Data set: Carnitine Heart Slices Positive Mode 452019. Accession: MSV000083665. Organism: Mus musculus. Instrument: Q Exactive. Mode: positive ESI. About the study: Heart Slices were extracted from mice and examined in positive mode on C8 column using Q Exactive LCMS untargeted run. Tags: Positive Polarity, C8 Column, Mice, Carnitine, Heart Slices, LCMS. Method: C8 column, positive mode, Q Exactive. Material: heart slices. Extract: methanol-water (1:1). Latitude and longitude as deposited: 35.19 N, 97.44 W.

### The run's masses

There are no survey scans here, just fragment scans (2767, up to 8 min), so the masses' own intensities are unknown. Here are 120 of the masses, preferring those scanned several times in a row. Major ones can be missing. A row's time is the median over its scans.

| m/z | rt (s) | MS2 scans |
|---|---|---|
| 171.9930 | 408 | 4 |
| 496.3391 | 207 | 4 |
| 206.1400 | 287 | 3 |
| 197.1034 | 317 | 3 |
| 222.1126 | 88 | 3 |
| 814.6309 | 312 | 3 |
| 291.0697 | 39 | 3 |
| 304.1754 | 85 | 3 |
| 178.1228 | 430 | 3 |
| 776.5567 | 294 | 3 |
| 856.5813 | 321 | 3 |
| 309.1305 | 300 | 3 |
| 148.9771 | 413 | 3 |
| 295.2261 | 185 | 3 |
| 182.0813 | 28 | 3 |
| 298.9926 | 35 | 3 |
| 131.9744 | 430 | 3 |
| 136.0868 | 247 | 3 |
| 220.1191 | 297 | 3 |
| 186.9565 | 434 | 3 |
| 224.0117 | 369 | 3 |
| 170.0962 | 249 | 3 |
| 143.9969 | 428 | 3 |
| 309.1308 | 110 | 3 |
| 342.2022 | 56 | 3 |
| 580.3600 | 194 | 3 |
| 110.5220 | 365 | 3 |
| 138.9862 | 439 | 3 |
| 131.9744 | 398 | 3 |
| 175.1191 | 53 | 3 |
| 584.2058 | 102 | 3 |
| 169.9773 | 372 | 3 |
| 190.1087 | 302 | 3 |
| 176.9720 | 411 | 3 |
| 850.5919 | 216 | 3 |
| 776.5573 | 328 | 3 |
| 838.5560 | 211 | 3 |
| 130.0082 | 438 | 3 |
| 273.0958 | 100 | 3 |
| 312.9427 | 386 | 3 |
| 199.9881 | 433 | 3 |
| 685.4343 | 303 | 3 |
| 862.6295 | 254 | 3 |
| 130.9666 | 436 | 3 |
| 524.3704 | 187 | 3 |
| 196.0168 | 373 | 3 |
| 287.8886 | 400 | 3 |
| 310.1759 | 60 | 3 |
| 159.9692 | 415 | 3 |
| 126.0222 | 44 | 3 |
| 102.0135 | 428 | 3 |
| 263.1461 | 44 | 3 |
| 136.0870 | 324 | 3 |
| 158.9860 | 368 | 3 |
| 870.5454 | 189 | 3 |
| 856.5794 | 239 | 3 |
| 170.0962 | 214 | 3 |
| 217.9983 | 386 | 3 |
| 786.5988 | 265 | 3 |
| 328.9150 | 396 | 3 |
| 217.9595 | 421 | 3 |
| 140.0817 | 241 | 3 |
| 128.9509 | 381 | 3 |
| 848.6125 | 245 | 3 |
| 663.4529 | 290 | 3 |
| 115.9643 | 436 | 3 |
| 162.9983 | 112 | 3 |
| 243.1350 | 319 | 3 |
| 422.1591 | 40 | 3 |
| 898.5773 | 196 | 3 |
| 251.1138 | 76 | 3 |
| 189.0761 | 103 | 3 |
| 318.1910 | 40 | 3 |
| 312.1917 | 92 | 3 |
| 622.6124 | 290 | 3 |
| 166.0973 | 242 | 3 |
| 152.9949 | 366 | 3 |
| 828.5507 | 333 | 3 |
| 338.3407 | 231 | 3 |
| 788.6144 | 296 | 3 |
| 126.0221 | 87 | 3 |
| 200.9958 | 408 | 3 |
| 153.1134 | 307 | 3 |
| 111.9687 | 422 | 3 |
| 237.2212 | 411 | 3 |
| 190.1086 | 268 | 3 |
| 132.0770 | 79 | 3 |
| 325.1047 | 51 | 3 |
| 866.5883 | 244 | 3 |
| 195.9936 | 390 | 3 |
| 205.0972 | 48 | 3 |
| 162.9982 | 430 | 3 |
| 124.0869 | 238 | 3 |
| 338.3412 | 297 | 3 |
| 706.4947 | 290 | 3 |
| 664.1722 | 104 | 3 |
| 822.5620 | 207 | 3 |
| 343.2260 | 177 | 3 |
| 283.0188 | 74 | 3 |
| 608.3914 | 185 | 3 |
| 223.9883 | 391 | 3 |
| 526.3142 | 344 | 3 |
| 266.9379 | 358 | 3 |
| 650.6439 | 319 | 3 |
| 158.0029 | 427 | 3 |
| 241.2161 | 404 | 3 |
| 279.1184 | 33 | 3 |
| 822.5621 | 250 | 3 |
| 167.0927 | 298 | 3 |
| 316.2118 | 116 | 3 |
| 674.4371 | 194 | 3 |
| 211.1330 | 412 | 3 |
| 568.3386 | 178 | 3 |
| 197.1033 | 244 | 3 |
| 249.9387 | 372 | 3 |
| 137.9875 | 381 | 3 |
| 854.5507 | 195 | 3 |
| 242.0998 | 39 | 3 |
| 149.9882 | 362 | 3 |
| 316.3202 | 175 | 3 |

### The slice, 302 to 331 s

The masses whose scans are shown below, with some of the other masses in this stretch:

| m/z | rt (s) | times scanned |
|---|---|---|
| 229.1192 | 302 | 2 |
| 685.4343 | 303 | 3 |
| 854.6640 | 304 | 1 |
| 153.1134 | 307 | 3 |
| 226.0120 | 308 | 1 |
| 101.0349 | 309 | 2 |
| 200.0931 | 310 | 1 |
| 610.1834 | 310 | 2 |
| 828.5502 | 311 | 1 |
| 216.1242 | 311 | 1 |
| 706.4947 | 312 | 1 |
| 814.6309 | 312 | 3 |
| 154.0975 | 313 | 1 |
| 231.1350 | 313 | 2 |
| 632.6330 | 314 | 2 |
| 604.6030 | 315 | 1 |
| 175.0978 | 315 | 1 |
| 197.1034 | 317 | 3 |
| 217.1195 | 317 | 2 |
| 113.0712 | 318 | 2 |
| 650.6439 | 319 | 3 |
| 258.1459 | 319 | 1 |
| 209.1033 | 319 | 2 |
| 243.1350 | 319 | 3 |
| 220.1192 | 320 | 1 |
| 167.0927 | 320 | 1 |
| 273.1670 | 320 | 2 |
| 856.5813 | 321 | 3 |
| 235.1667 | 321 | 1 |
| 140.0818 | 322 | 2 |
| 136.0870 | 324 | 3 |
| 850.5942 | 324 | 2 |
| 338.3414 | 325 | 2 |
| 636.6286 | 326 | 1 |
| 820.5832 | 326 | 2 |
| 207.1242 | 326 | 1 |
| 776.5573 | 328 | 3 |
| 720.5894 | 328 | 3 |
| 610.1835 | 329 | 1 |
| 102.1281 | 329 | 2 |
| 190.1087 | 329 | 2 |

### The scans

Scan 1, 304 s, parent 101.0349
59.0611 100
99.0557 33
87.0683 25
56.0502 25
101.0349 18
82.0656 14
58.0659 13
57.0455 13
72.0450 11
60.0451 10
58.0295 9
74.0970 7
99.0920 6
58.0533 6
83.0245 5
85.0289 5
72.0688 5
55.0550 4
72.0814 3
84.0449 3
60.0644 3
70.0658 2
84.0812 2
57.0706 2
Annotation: Likely formula C3H4N2O2 ([M+H]+, ion C3H5N2O2+). Some main peaks are unassigned, so the spectrum may be mixed.

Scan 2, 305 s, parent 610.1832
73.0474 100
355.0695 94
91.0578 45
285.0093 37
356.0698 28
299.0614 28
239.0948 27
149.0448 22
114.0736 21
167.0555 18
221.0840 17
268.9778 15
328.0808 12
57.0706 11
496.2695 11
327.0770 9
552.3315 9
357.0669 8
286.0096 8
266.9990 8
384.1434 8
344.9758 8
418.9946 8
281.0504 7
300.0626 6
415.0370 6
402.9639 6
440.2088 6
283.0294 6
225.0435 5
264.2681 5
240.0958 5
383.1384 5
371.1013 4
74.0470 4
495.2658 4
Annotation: Likely siloxane background ion.

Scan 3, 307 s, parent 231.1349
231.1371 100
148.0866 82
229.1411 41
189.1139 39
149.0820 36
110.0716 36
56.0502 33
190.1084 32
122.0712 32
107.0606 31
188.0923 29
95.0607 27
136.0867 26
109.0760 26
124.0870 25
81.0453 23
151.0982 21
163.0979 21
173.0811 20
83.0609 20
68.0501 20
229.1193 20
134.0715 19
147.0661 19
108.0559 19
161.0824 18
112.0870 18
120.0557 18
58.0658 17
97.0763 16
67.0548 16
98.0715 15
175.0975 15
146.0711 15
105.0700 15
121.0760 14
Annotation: Best ion formula, uncertain: C11H15N6+. This ion alone may not settle the call.
Peaks:
m/z 231.1371 precursor
m/z 190.1084 C9H12N5+ (C2H3N lost)
m/z 189.1139 C10H13N4+ (CH2N2 lost)
m/z 175.0975 C9H11N4+ (C2H4N2 lost)
m/z 163.0979 C8H11N4+ (C3H4N2 lost)
m/z 161.0824 C8H9N4+ (C3H6N2 lost)
m/z 151.0982 C7H11N4+ (C4H4N2 lost)
m/z 149.0820 C7H9N4+ (C4H6N2 lost)
m/z 148.0866 C8H10N3+ (C3H5N3 lost)
m/z 147.0661 C7H7N4+ (C4H8N2 lost)
m/z 146.0711 C8H8N3+ (C3H7N3 lost)
m/z 136.0867 C7H10N3+ (C4H5N3 lost)
m/z 134.0715 C7H8N3+ (C4H7N3 lost)
m/z 124.0870 C6H10N3+ (C5H5N3 lost)
m/z 122.0712 C6H8N3+ (C5H7N3 lost)
m/z 121.0760 C7H9N2+ (C4H6N4 lost)
m/z 120.0557 C6H6N3+ (C5H9N3 lost)
m/z 112.0870 C5H10N3+ (C6H5N3 lost)
m/z 110.0716 C5H8N3+ (C6H7N3 lost)
m/z 109.0760 C6H9N2+ (C5H6N4 lost)
m/z 108.0559 C5H6N3+ (C6H9N3 lost)
m/z 107.0606 C6H7N2+ (C5H8N4 lost)
m/z 98.0715 C4H8N3+ (C7H7N3 lost)
m/z 97.0763 C5H9N2+ (C6H6N4 lost)
m/z 95.0607 C5H7N2+ (C6H8N4 lost)
m/z 83.0609 C4H7N2+ (C7H8N4 lost)
m/z 81.0453 C4H5N2+ (C7H10N4 lost)
m/z 68.0501 C4H6N+ (C7H9N5 lost)
m/z 67.0548 C5H7+ (C6H8N6 lost)
m/z 58.0658 C3H8N+ (C8H7N5 lost)
m/z 56.0502 C3H6N+ (C8H9N5 lost)

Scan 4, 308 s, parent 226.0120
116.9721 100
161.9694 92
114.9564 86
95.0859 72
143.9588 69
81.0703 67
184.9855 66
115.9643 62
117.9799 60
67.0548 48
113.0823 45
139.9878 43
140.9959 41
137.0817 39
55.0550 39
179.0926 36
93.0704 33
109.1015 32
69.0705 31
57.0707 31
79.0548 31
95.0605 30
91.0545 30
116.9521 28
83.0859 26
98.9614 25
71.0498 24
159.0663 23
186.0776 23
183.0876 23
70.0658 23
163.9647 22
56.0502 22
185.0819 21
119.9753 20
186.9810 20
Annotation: Likely inorganic or metal-containing ion. This scan alone may not settle the call.

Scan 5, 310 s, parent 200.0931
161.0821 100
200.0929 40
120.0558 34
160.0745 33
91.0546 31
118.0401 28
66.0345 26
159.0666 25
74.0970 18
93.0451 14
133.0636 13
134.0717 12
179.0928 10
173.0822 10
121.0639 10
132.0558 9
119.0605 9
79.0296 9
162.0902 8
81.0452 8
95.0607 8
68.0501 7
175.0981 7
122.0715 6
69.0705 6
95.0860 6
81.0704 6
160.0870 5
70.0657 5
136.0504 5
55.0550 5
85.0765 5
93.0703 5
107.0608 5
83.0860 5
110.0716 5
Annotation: Best ion formula, uncertain: C10H10N5+. This ion alone may not settle the call.
Peaks:
m/z 200.0929 precursor
m/z 173.0822 C9H9N4+ (HCN lost)
m/z 161.0821 C8H9N4+ (C2HN lost)
m/z 160.0870 C9H10N3+ (CN2 lost)
m/z 160.0745 C8H8N4+•
m/z 159.0666 C8H7N4+ (C2H3N lost)
m/z 134.0717 C7H8N3+ (C3H2N2 lost)
m/z 133.0636 C7H7N3+•
m/z 132.0558 C7H6N3+ (C3H4N2 lost)
m/z 122.0715 C6H8N3+ (C4H2N2 lost)
m/z 120.0558 C6H6N3+ (C4H4N2 lost)
m/z 119.0605 C7H7N2+ (C3H3N3 lost)
m/z 118.0401 C6H4N3+ (C4H6N2 lost)
m/z 107.0608 C6H7N2+ (C4H3N3 lost)
m/z 95.0607 C5H7N2+ (C5H3N3 lost)
m/z 93.0451 C5H5N2+ (C5H5N3 lost)
m/z 91.0546 C7H7+ (C3H3N5 lost)
m/z 81.0452 C4H5N2+ (C6H5N3 lost)
m/z 79.0296 C4H3N2+ (C6H7N3 lost)
m/z 68.0501 C4H6N+ (C6H4N4 lost)
m/z 66.0345 C4H4N+ (C6H6N4 lost)
m/z 55.0550 C4H7+ (C6H3N5 lost)

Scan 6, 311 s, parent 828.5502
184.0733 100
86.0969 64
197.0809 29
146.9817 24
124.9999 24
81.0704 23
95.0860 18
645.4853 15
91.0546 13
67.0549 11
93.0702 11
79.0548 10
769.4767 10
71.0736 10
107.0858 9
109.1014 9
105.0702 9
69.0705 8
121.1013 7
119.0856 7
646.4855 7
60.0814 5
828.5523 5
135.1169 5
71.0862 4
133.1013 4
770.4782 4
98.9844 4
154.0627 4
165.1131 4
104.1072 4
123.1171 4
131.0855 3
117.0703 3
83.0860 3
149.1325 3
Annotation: Best ion formula, uncertain: C46H80NNaO8P+.
Peaks:
m/z 828.5523 precursor
m/z 769.4767 C43H71NaO8P+ (C3H9N lost)
m/z 197.0809 C10H13O4+
m/z 146.9817 C2H5NaO4P+
m/z 135.1169 C10H15+
m/z 133.1013 C10H13+
m/z 121.1013 C9H13+
m/z 119.0856 C9H11+
m/z 109.1014 C8H13+
m/z 107.0858 C8H11+
m/z 105.0702 C8H9+
m/z 95.0860 C7H11+
m/z 93.0702 C7H9+
m/z 91.0546 C7H7+
m/z 86.0969 C5H12N+
m/z 81.0704 C6H9+
m/z 79.0548 C6H7+
m/z 71.0862 C5H11+
m/z 69.0705 C5H9+
m/z 67.0549 C5H7+
m/z 60.0814 C3H10N+

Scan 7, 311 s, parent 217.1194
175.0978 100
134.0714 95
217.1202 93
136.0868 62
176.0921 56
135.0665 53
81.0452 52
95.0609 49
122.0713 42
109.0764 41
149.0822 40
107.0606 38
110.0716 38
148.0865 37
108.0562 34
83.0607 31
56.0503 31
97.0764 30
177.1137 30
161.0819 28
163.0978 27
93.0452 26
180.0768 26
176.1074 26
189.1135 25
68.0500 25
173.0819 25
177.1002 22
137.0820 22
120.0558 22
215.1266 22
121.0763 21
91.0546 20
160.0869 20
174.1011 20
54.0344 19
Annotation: Best ion formula, uncertain: C10H13N6+. This scan alone may not settle the call.
Peaks:
m/z 217.1202 precursor
m/z 175.0978 C9H11N4+ (CH2N2 lost)
m/z 173.0819 C9H9N4+ (CH4N2 lost)
m/z 163.0978 C8H11N4+ (C2H2N2 lost)
m/z 161.0819 C8H9N4+ (C2H4N2 lost)
m/z 160.0869 C9H10N3+ (CH3N3 lost)
m/z 149.0822 C7H9N4+ (C3H4N2 lost)
m/z 148.0865 C8H10N3+ (C2H3N3 lost)
m/z 137.0820 C6H9N4+ (C4H4N2 lost)
m/z 136.0868 C7H10N3+ (C3H3N3 lost)
m/z 135.0665 C6H7N4+ (C4H6N2 lost)
m/z 134.0714 C7H8N3+ (C3H5N3 lost)
m/z 122.0713 C6H8N3+ (C4H5N3 lost)
m/z 121.0763 C7H9N2+ (C3H4N4 lost)
m/z 120.0558 C6H6N3+ (C4H7N3 lost)
m/z 110.0716 C5H8N3+ (C5H5N3 lost)
m/z 109.0764 C6H9N2+ (C4H4N4 lost)
m/z 108.0562 C5H6N3+ (C5H7N3 lost)
m/z 107.0606 C6H7N2+ (C4H6N4 lost)
m/z 97.0764 C5H9N2+ (C5H4N4 lost)
m/z 95.0609 C5H7N2+ (C5H6N4 lost)
m/z 93.0452 C5H5N2+ (C5H8N4 lost)
m/z 83.0607 C4H7N2+ (C6H6N4 lost)
m/z 81.0452 C4H5N2+ (C6H8N4 lost)
m/z 68.0500 C4H6N+ (C6H7N5 lost)
m/z 56.0503 C3H6N+ (C7H7N5 lost)
m/z 54.0344 C3H4N+ (C7H9N5 lost)

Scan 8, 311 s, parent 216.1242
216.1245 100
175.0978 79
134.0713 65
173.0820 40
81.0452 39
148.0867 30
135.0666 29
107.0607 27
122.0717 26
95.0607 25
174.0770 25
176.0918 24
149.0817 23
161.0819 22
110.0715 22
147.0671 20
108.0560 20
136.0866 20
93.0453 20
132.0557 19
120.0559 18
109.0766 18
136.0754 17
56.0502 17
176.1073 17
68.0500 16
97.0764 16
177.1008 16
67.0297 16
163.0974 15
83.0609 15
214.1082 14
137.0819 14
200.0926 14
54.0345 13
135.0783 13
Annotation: Best ion formula, uncertain: C11H14N5+. This scan alone may not settle the call.
Peaks:
m/z 216.1245 precursor
m/z 200.0926 C10H10N5+ (CH4 lost)
m/z 175.0978 C9H11N4+ (C2H3N lost)
m/z 174.0770 C8H8N5+ (C3H6 lost)
m/z 173.0820 C9H9N4+ (C2H5N lost)
m/z 163.0974 C8H11N4+ (C3H3N lost)
m/z 161.0819 C8H9N4+ (C3H5N lost)
m/z 149.0817 C7H9N4+ (C4H5N lost)
m/z 148.0867 C8H10N3+ (C3H4N2 lost)
m/z 147.0671 C7H7N4+ (C4H7N lost)
m/z 137.0819 C6H9N4+ (C5H5N lost)
m/z 136.0866 C7H10N3+ (C4H4N2 lost)
m/z 135.0666 C6H7N4+ (C5H7N lost)
m/z 134.0713 C7H8N3+ (C4H6N2 lost)
m/z 132.0557 C7H6N3+ (C4H8N2 lost)
m/z 122.0717 C6H8N3+ (C5H6N2 lost)
m/z 120.0559 C6H6N3+ (C5H8N2 lost)
m/z 110.0715 C5H8N3+ (C6H6N2 lost)
m/z 109.0766 C6H9N2+ (C5H5N3 lost)
m/z 108.0560 C5H6N3+ (C6H8N2 lost)
m/z 107.0607 C6H7N2+ (C5H7N3 lost)
m/z 97.0764 C5H9N2+ (C6H5N3 lost)
m/z 95.0607 C5H7N2+ (C6H7N3 lost)
m/z 93.0453 C5H5N2+ (C6H9N3 lost)
m/z 83.0609 C4H7N2+ (C7H7N3 lost)
m/z 81.0452 C4H5N2+ (C7H9N3 lost)
m/z 68.0500 C4H6N+ (C7H8N4 lost)
m/z 67.0297 C3H3N2+ (C8H11N3 lost)
m/z 56.0502 C3H6N+ (C8H8N4 lost)
m/z 54.0345 C3H4N+ (C8H10N4 lost)

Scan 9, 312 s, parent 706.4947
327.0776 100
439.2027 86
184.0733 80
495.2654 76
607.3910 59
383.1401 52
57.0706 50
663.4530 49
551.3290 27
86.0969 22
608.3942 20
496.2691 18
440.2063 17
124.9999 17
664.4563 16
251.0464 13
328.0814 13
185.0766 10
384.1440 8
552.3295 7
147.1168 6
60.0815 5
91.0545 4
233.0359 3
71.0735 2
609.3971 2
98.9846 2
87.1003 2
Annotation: Low-mass fragments fit 147.1168 C11H15+, 86.0969 C5H12N+, 60.0815 C3H10N+, 57.0706 C4H9+.

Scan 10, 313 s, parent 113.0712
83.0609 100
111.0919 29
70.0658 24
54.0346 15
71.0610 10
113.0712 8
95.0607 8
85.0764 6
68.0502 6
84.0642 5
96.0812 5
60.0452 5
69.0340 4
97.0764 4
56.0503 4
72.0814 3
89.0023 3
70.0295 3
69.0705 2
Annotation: Likely formula C5H8N2O ([M+H]+, ion C5H9N2O+).
Peaks:
m/z 113.0712 precursor
m/z 95.0607 C5H7N2+ (H2O lost)
m/z 85.0764 C4H9N2+ (CO lost)
m/z 83.0609 C4H7N2+ (CH2O lost)
m/z 71.0610 C3H7N2+ (C2H2O lost)
m/z 70.0658 C4H8N+ (HNCO lost)
m/z 68.0502 C4H6N+ (CH3NO lost)
m/z 60.0452 C2H6NO+ (C3H3N lost)
m/z 54.0346 C3H4N+ (C2H5NO lost)
Possible structures for C5H8N2O [M+H]+ (probability):
2H-pyrimidin-1-ylmethanol, OCN1C=CC=NC1, p=0.05
3-(2-oxoethylamino)propanenitrile, N#CCCNCC=O, p=0.05
other, p=0.90

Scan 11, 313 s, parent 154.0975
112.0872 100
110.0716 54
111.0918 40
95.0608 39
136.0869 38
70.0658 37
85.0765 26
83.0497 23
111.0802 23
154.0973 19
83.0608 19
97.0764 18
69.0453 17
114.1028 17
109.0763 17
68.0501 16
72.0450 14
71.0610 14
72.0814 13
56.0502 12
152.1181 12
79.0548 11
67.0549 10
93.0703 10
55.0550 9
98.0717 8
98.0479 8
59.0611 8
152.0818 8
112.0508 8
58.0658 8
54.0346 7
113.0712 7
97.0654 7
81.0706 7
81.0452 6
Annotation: [M+H]+ of C7H11N3O; best candidate, uncertain: N-Acetylhistamine, CC(=O)NCCc1c[nH]cn1.
Peaks:
m/z 154.0973 precursor
m/z 136.0869 C7H10N3+ (H2O lost)
m/z 113.0712 C5H9N2O+ (C2H3N lost)
m/z 112.0872 C5H10N3+ (C2H2O lost)
m/z 112.0508 C4H6N3O+ (C3H6 lost)
m/z 111.0918 C6H11N2+ (HNCO lost)
m/z 110.0716 C5H8N3+ (C2H4O lost)
m/z 109.0763 C6H9N2+ (CH3NO lost)
m/z 98.0717 C4H8N3+ (C3H4O lost)
m/z 97.0764 C5H9N2+ (C2H3NO lost)
m/z 95.0608 C5H7N2+ (C2H5NO lost)
m/z 85.0765 C4H9N2+ (C3H3NO lost)
m/z 83.0608 C4H7N2+ (C3H5NO lost)
m/z 83.0497 C5H7O+ (C2H5N3 lost)
m/z 81.0706 C6H9+ (CH3N3O lost)
m/z 81.0452 C4H5N2+ (C3H7NO lost)
m/z 79.0548 C6H7+ (CH5N3O lost)
m/z 72.0814 C4H10N+ (C3H2N2O lost)
m/z 72.0450 C3H6NO+ (C4H6N2 lost)
m/z 71.0610 C3H7N2+ (C4H5NO lost)
m/z 70.0658 C4H8N+ (C3H4N2O lost)
m/z 69.0453 C3H5N2+ (C4H7NO lost)
m/z 68.0501 C4H6N+ (C3H6N2O lost)
m/z 67.0549 C5H7+ (C2H5N3O lost)
m/z 59.0611 C2H7N2+ (C5H5NO lost)
m/z 58.0658 C3H8N+ (C4H4N2O lost)
m/z 56.0502 C3H6N+ (C4H6N2O lost)
m/z 55.0550 C4H7+ (C3H5N3O lost)
m/z 54.0346 C3H4N+ (C4H8N2O lost)
Possible structures for C7H11N3O [M+H]+ (probability):
N-Acetylhistamine, CC(=O)NCCc1c[nH]cn1, p=0.59
other, p=0.41

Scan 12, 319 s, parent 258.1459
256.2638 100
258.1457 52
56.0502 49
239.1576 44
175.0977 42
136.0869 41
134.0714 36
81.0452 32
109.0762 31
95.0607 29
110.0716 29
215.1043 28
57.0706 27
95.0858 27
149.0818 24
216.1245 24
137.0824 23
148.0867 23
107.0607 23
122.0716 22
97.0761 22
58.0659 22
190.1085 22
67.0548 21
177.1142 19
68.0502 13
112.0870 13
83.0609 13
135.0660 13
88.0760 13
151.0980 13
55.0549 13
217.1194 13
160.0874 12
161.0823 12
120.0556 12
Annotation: Best ion formula, uncertain: C12H16N7+. This ion alone may not settle the call.
Peaks:
m/z 258.1457 precursor
m/z 217.1194 C10H13N6+ (C2H3N lost)
m/z 216.1245 C11H14N5+ (CH2N2 lost)
m/z 215.1043 C10H11N6+ (C2H5N lost)
m/z 190.1085 C9H12N5+ (C3H4N2 lost)
m/z 175.0977 C9H11N4+ (C3H5N3 lost)
m/z 161.0823 C8H9N4+ (C4H7N3 lost)
m/z 160.0874 C9H10N3+ (C3H6N4 lost)
m/z 151.0980 C7H11N4+ (C5H5N3 lost)
m/z 149.0818 C7H9N4+ (C5H7N3 lost)
m/z 148.0867 C8H10N3+ (C4H6N4 lost)
m/z 137.0824 C6H9N4+ (C6H7N3 lost)
m/z 136.0869 C7H10N3+ (C5H6N4 lost)
m/z 135.0660 C6H7N4+ (C6H9N3 lost)
m/z 134.0714 C7H8N3+ (C5H8N4 lost)
m/z 122.0716 C6H8N3+ (C6H8N4 lost)
m/z 120.0556 C6H6N3+ (C6H10N4 lost)
m/z 112.0870 C5H10N3+ (C7H6N4 lost)
m/z 110.0716 C5H8N3+ (C7H8N4 lost)
m/z 109.0762 C6H9N2+ (C6H7N5 lost)
m/z 107.0607 C6H7N2+ (C6H9N5 lost)
m/z 97.0761 C5H9N2+ (C7H7N5 lost)
m/z 95.0858 C7H11+ (C5H5N7 lost)
m/z 95.0607 C5H7N2+ (C7H9N5 lost)
m/z 83.0609 C4H7N2+ (C8H9N5 lost)
m/z 81.0452 C4H5N2+ (C8H11N5 lost)
m/z 68.0502 C4H6N+ (C8H10N6 lost)
m/z 67.0548 C5H7+ (C7H9N7 lost)
m/z 58.0659 C3H8N+
m/z 57.0706 C4H9+
m/z 56.0502 C3H6N+
m/z 55.0549 C4H7+

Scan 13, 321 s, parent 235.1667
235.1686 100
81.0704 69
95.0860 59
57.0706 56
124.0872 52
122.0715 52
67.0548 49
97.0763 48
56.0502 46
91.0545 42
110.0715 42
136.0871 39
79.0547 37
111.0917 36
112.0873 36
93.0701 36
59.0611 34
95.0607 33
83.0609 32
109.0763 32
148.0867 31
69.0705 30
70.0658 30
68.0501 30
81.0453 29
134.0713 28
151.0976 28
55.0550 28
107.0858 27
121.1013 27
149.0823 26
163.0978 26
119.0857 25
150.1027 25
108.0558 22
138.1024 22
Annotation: Best ion formula, uncertain: C11H19N6+. This ion alone may not settle the call.
Peaks:
m/z 235.1686 precursor
m/z 163.0978 C8H11N4+ (C3H8N2 lost)
m/z 151.0976 C7H11N4+ (C4H8N2 lost)
m/z 150.1027 C8H12N3+ (C3H7N3 lost)
m/z 149.0823 C7H9N4+ (C4H10N2 lost)
m/z 148.0867 C8H10N3+ (C3H9N3 lost)
m/z 138.1024 C7H12N3+ (C4H7N3 lost)
m/z 136.0871 C7H10N3+ (C4H9N3 lost)
m/z 134.0713 C7H8N3+ (C4H11N3 lost)
m/z 124.0872 C6H10N3+ (C5H9N3 lost)
m/z 122.0715 C6H8N3+ (C5H11N3 lost)
m/z 112.0873 C5H10N3+ (C6H9N3 lost)
m/z 111.0917 C6H11N2+ (C5H8N4 lost)
m/z 110.0715 C5H8N3+ (C6H11N3 lost)
m/z 109.0763 C6H9N2+ (C5H10N4 lost)
m/z 108.0558 C5H6N3+ (C6H13N3 lost)
m/z 97.0763 C5H9N2+ (C6H10N4 lost)
m/z 95.0860 C7H11+ (C4H8N6 lost)
m/z 95.0607 C5H7N2+ (C6H12N4 lost)
m/z 93.0701 C7H9+ (C4H10N6 lost)
m/z 91.0545 C7H7+ (C4H12N6 lost)
m/z 83.0609 C4H7N2+ (C7H12N4 lost)
m/z 81.0704 C6H9+ (C5H10N6 lost)
m/z 81.0453 C4H5N2+ (C7H14N4 lost)
m/z 79.0547 C6H7+ (C5H12N6 lost)
m/z 70.0658 C4H8N+ (C7H11N5 lost)
m/z 69.0705 C5H9+ (C6H10N6 lost)
m/z 68.0501 C4H6N+ (C7H13N5 lost)
m/z 67.0548 C5H7+ (C6H12N6 lost)
m/z 59.0611 C2H7N2+ (C9H12N4 lost)
m/z 57.0706 C4H9+ (C7H10N6 lost)
m/z 56.0502 C3H6N+ (C8H13N5 lost)
m/z 55.0550 C4H7+ (C7H12N6 lost)

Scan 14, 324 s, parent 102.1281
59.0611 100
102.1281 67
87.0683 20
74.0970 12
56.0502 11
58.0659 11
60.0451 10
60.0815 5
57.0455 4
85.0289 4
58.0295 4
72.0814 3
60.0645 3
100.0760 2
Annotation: Composition C6H16N+; not identified further. This scan alone may not settle the call.

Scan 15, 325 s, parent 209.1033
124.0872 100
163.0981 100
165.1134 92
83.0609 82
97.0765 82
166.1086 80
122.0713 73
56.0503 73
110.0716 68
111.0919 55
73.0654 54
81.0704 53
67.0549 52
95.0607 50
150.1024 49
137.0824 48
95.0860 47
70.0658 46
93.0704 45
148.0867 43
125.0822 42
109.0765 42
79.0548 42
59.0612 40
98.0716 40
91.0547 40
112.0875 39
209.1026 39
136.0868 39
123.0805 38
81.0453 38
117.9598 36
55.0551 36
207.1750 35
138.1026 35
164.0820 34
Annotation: Best ion formula, uncertain: C9H13N4O2+. This scan alone may not settle the call.
Peaks:
m/z 209.1026 precursor
m/z 165.1134 C8H13N4+ (CO2 lost)
m/z 164.0820 C8H10N3O+ (CH3NO lost)
m/z 163.0981 C8H11N4+ (CH2O2 lost)
m/z 150.1024 C8H12N3+ (CHNO2 lost)
m/z 148.0867 C8H10N3+ (CH3NO2 lost)
m/z 138.1026 C7H12N3+ (C2HNO2 lost)
m/z 137.0824 C6H9N4+ (C3H4O2 lost)
m/z 136.0868 C7H10N3+ (C2H3NO2 lost)
m/z 125.0822 C5H9N4+ (C4H4O2 lost)
m/z 124.0872 C6H10N3+ (C3H3NO2 lost)
m/z 122.0713 C6H8N3+ (C3H5NO2 lost)
m/z 112.0875 C5H10N3+ (C4H3NO2 lost)
m/z 111.0919 C6H11N2+ (C3H2N2O2 lost)
m/z 110.0716 C5H8N3+ (C4H5NO2 lost)
m/z 109.0765 C6H9N2+ (C3H4N2O2 lost)
m/z 98.0716 C4H8N3+ (C5H5NO2 lost)
m/z 97.0765 C5H9N2+ (C4H4N2O2 lost)
m/z 95.0860 C7H11+ (C2H2N4O2 lost)
m/z 95.0607 C5H7N2+ (C4H6N2O2 lost)
m/z 93.0704 C7H9+ (C2H4N4O2 lost)
m/z 91.0547 C7H7+ (C2H6N4O2 lost)
m/z 83.0609 C4H7N2+ (C5H6N2O2 lost)
m/z 81.0704 C6H9+ (C3H4N4O2 lost)
m/z 81.0453 C4H5N2+ (C5H8N2O2 lost)
m/z 79.0548 C6H7+ (C3H6N4O2 lost)
m/z 73.0654 C4H9O+ (C5H4N4O lost)
m/z 70.0658 C4H8N+ (C5H5N3O2 lost)
m/z 67.0549 C5H7+ (C4H6N4O2 lost)
m/z 59.0612 C2H7N2+ (C7H6N2O2 lost)
m/z 56.0503 C3H6N+ (C6H7N3O2 lost)
m/z 55.0551 C4H7+ (C5H6N4O2 lost)

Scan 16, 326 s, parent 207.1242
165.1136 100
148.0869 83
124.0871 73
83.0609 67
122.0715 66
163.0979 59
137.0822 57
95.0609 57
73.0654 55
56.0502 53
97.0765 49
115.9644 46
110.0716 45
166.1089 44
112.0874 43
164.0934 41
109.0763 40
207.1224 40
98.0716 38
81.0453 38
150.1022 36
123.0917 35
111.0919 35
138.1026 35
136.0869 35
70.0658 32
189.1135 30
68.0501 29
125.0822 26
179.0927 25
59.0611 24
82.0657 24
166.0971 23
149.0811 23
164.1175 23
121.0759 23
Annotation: Likely formula C10H14N4O ([M+H]+, ion C10H15N4O+). This scan alone may not settle the call.
Peaks:
m/z 207.1224 precursor
m/z 189.1135 C10H13N4+ (H2O lost)
m/z 179.0927 C8H11N4O+ (C2H4 lost)
m/z 166.0971 C8H12N3O+ (C2H3N lost)
m/z 165.1136 C8H13N4+ (C2H2O lost)
m/z 163.0979 C8H11N4+ (C2H4O lost)
m/z 150.1022 C8H12N3+ (C2H3NO lost)
m/z 148.0869 C8H10N3+ (C2H5NO lost)
m/z 138.1026 C7H12N3+ (C3H3NO lost)
m/z 137.0822 C6H9N4+ (C4H6O lost)
m/z 136.0869 C7H10N3+ (C3H5NO lost)
m/z 125.0822 C5H9N4+ (C5H6O lost)
m/z 124.0871 C6H10N3+ (C4H5NO lost)
m/z 123.0917 C7H11N2+ (C3H4N2O lost)
m/z 122.0715 C6H8N3+ (C4H7NO lost)
m/z 121.0759 C7H9N2+ (C3H6N2O lost)
m/z 112.0874 C5H10N3+ (C5H5NO lost)
m/z 111.0919 C6H11N2+ (C4H4N2O lost)
m/z 110.0716 C5H8N3+ (C5H7NO lost)
m/z 109.0763 C6H9N2+ (C4H6N2O lost)
m/z 98.0716 C4H8N3+ (C6H7NO lost)
m/z 97.0765 C5H9N2+ (C5H6N2O lost)
m/z 95.0609 C5H7N2+ (C5H8N2O lost)
m/z 83.0609 C4H7N2+ (C6H8N2O lost)
m/z 82.0657 C5H8N+ (C5H7N3O lost)
m/z 81.0453 C4H5N2+ (C6H10N2O lost)
m/z 73.0654 C4H9O+ (C6H6N4 lost)
m/z 70.0658 C4H8N+ (C6H7N3O lost)
m/z 68.0501 C4H6N+ (C6H9N3O lost)
m/z 59.0611 C2H7N2+ (C8H8N2O lost)
m/z 56.0502 C3H6N+ (C7H9N3O lost)

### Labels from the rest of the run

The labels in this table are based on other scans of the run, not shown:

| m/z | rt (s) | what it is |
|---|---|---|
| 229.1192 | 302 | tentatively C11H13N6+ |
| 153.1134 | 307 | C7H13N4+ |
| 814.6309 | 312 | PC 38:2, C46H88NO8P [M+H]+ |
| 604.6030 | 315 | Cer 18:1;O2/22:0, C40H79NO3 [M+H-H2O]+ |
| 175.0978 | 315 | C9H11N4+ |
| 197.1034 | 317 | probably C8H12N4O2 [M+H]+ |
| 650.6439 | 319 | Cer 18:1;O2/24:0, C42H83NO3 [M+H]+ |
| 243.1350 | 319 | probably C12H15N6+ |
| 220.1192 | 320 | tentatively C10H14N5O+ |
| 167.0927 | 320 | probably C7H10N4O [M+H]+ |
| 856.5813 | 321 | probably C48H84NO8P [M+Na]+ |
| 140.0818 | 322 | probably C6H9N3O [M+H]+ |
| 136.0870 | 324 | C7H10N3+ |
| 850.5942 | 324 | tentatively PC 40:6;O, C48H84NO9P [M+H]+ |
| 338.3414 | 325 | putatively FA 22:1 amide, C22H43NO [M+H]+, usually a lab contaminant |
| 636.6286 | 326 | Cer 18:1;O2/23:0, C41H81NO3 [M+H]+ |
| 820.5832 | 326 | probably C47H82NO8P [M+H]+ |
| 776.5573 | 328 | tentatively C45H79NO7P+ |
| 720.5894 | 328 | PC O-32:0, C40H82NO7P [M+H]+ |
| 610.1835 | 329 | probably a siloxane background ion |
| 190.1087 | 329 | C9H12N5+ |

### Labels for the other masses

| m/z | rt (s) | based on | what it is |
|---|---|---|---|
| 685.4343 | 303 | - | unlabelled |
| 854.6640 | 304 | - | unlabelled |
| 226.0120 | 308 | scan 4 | probably an inorganic or metal-containing ion |
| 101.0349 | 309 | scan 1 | probably C3H4N2O2 [M+H]+ (the spectrum may be mixed) |
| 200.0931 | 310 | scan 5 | tentatively C10H10N5+ |
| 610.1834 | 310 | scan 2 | probably a siloxane background ion |
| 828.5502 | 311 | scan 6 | tentatively C46H80NNaO8P+ |
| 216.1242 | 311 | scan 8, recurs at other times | tentatively C11H14N5+ (perhaps background, or a peak's tail) |
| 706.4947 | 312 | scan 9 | unlabelled |
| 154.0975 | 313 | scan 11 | tentatively N-Acetylhistamine, C7H11N3O [M+H]+ |
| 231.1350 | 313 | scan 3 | tentatively C11H15N6+ |
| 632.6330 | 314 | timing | probably [M+H-H2O]+ of the molecule that gives 650.6439 (Cer 18:1;O2/24:0) |
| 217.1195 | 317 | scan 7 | tentatively C10H13N6+ |
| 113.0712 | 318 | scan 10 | probably C5H8N2O [M+H]+ |
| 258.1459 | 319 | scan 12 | tentatively C12H16N7+ |
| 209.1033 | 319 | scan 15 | tentatively C9H13N4O2+ |
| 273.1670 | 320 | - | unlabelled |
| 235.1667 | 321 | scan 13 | tentatively C11H19N6+ |
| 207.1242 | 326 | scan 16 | probably C10H14N4O [M+H]+ |
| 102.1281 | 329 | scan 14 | probably C6H16N+ |

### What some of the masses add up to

- At 319 s, 2 masses probably come from one molecule, Cer 18:1;O2/24:0 (C42H83NO3): 650.6439 [M+H]+ and 632.6330 [M+H-H2O]+.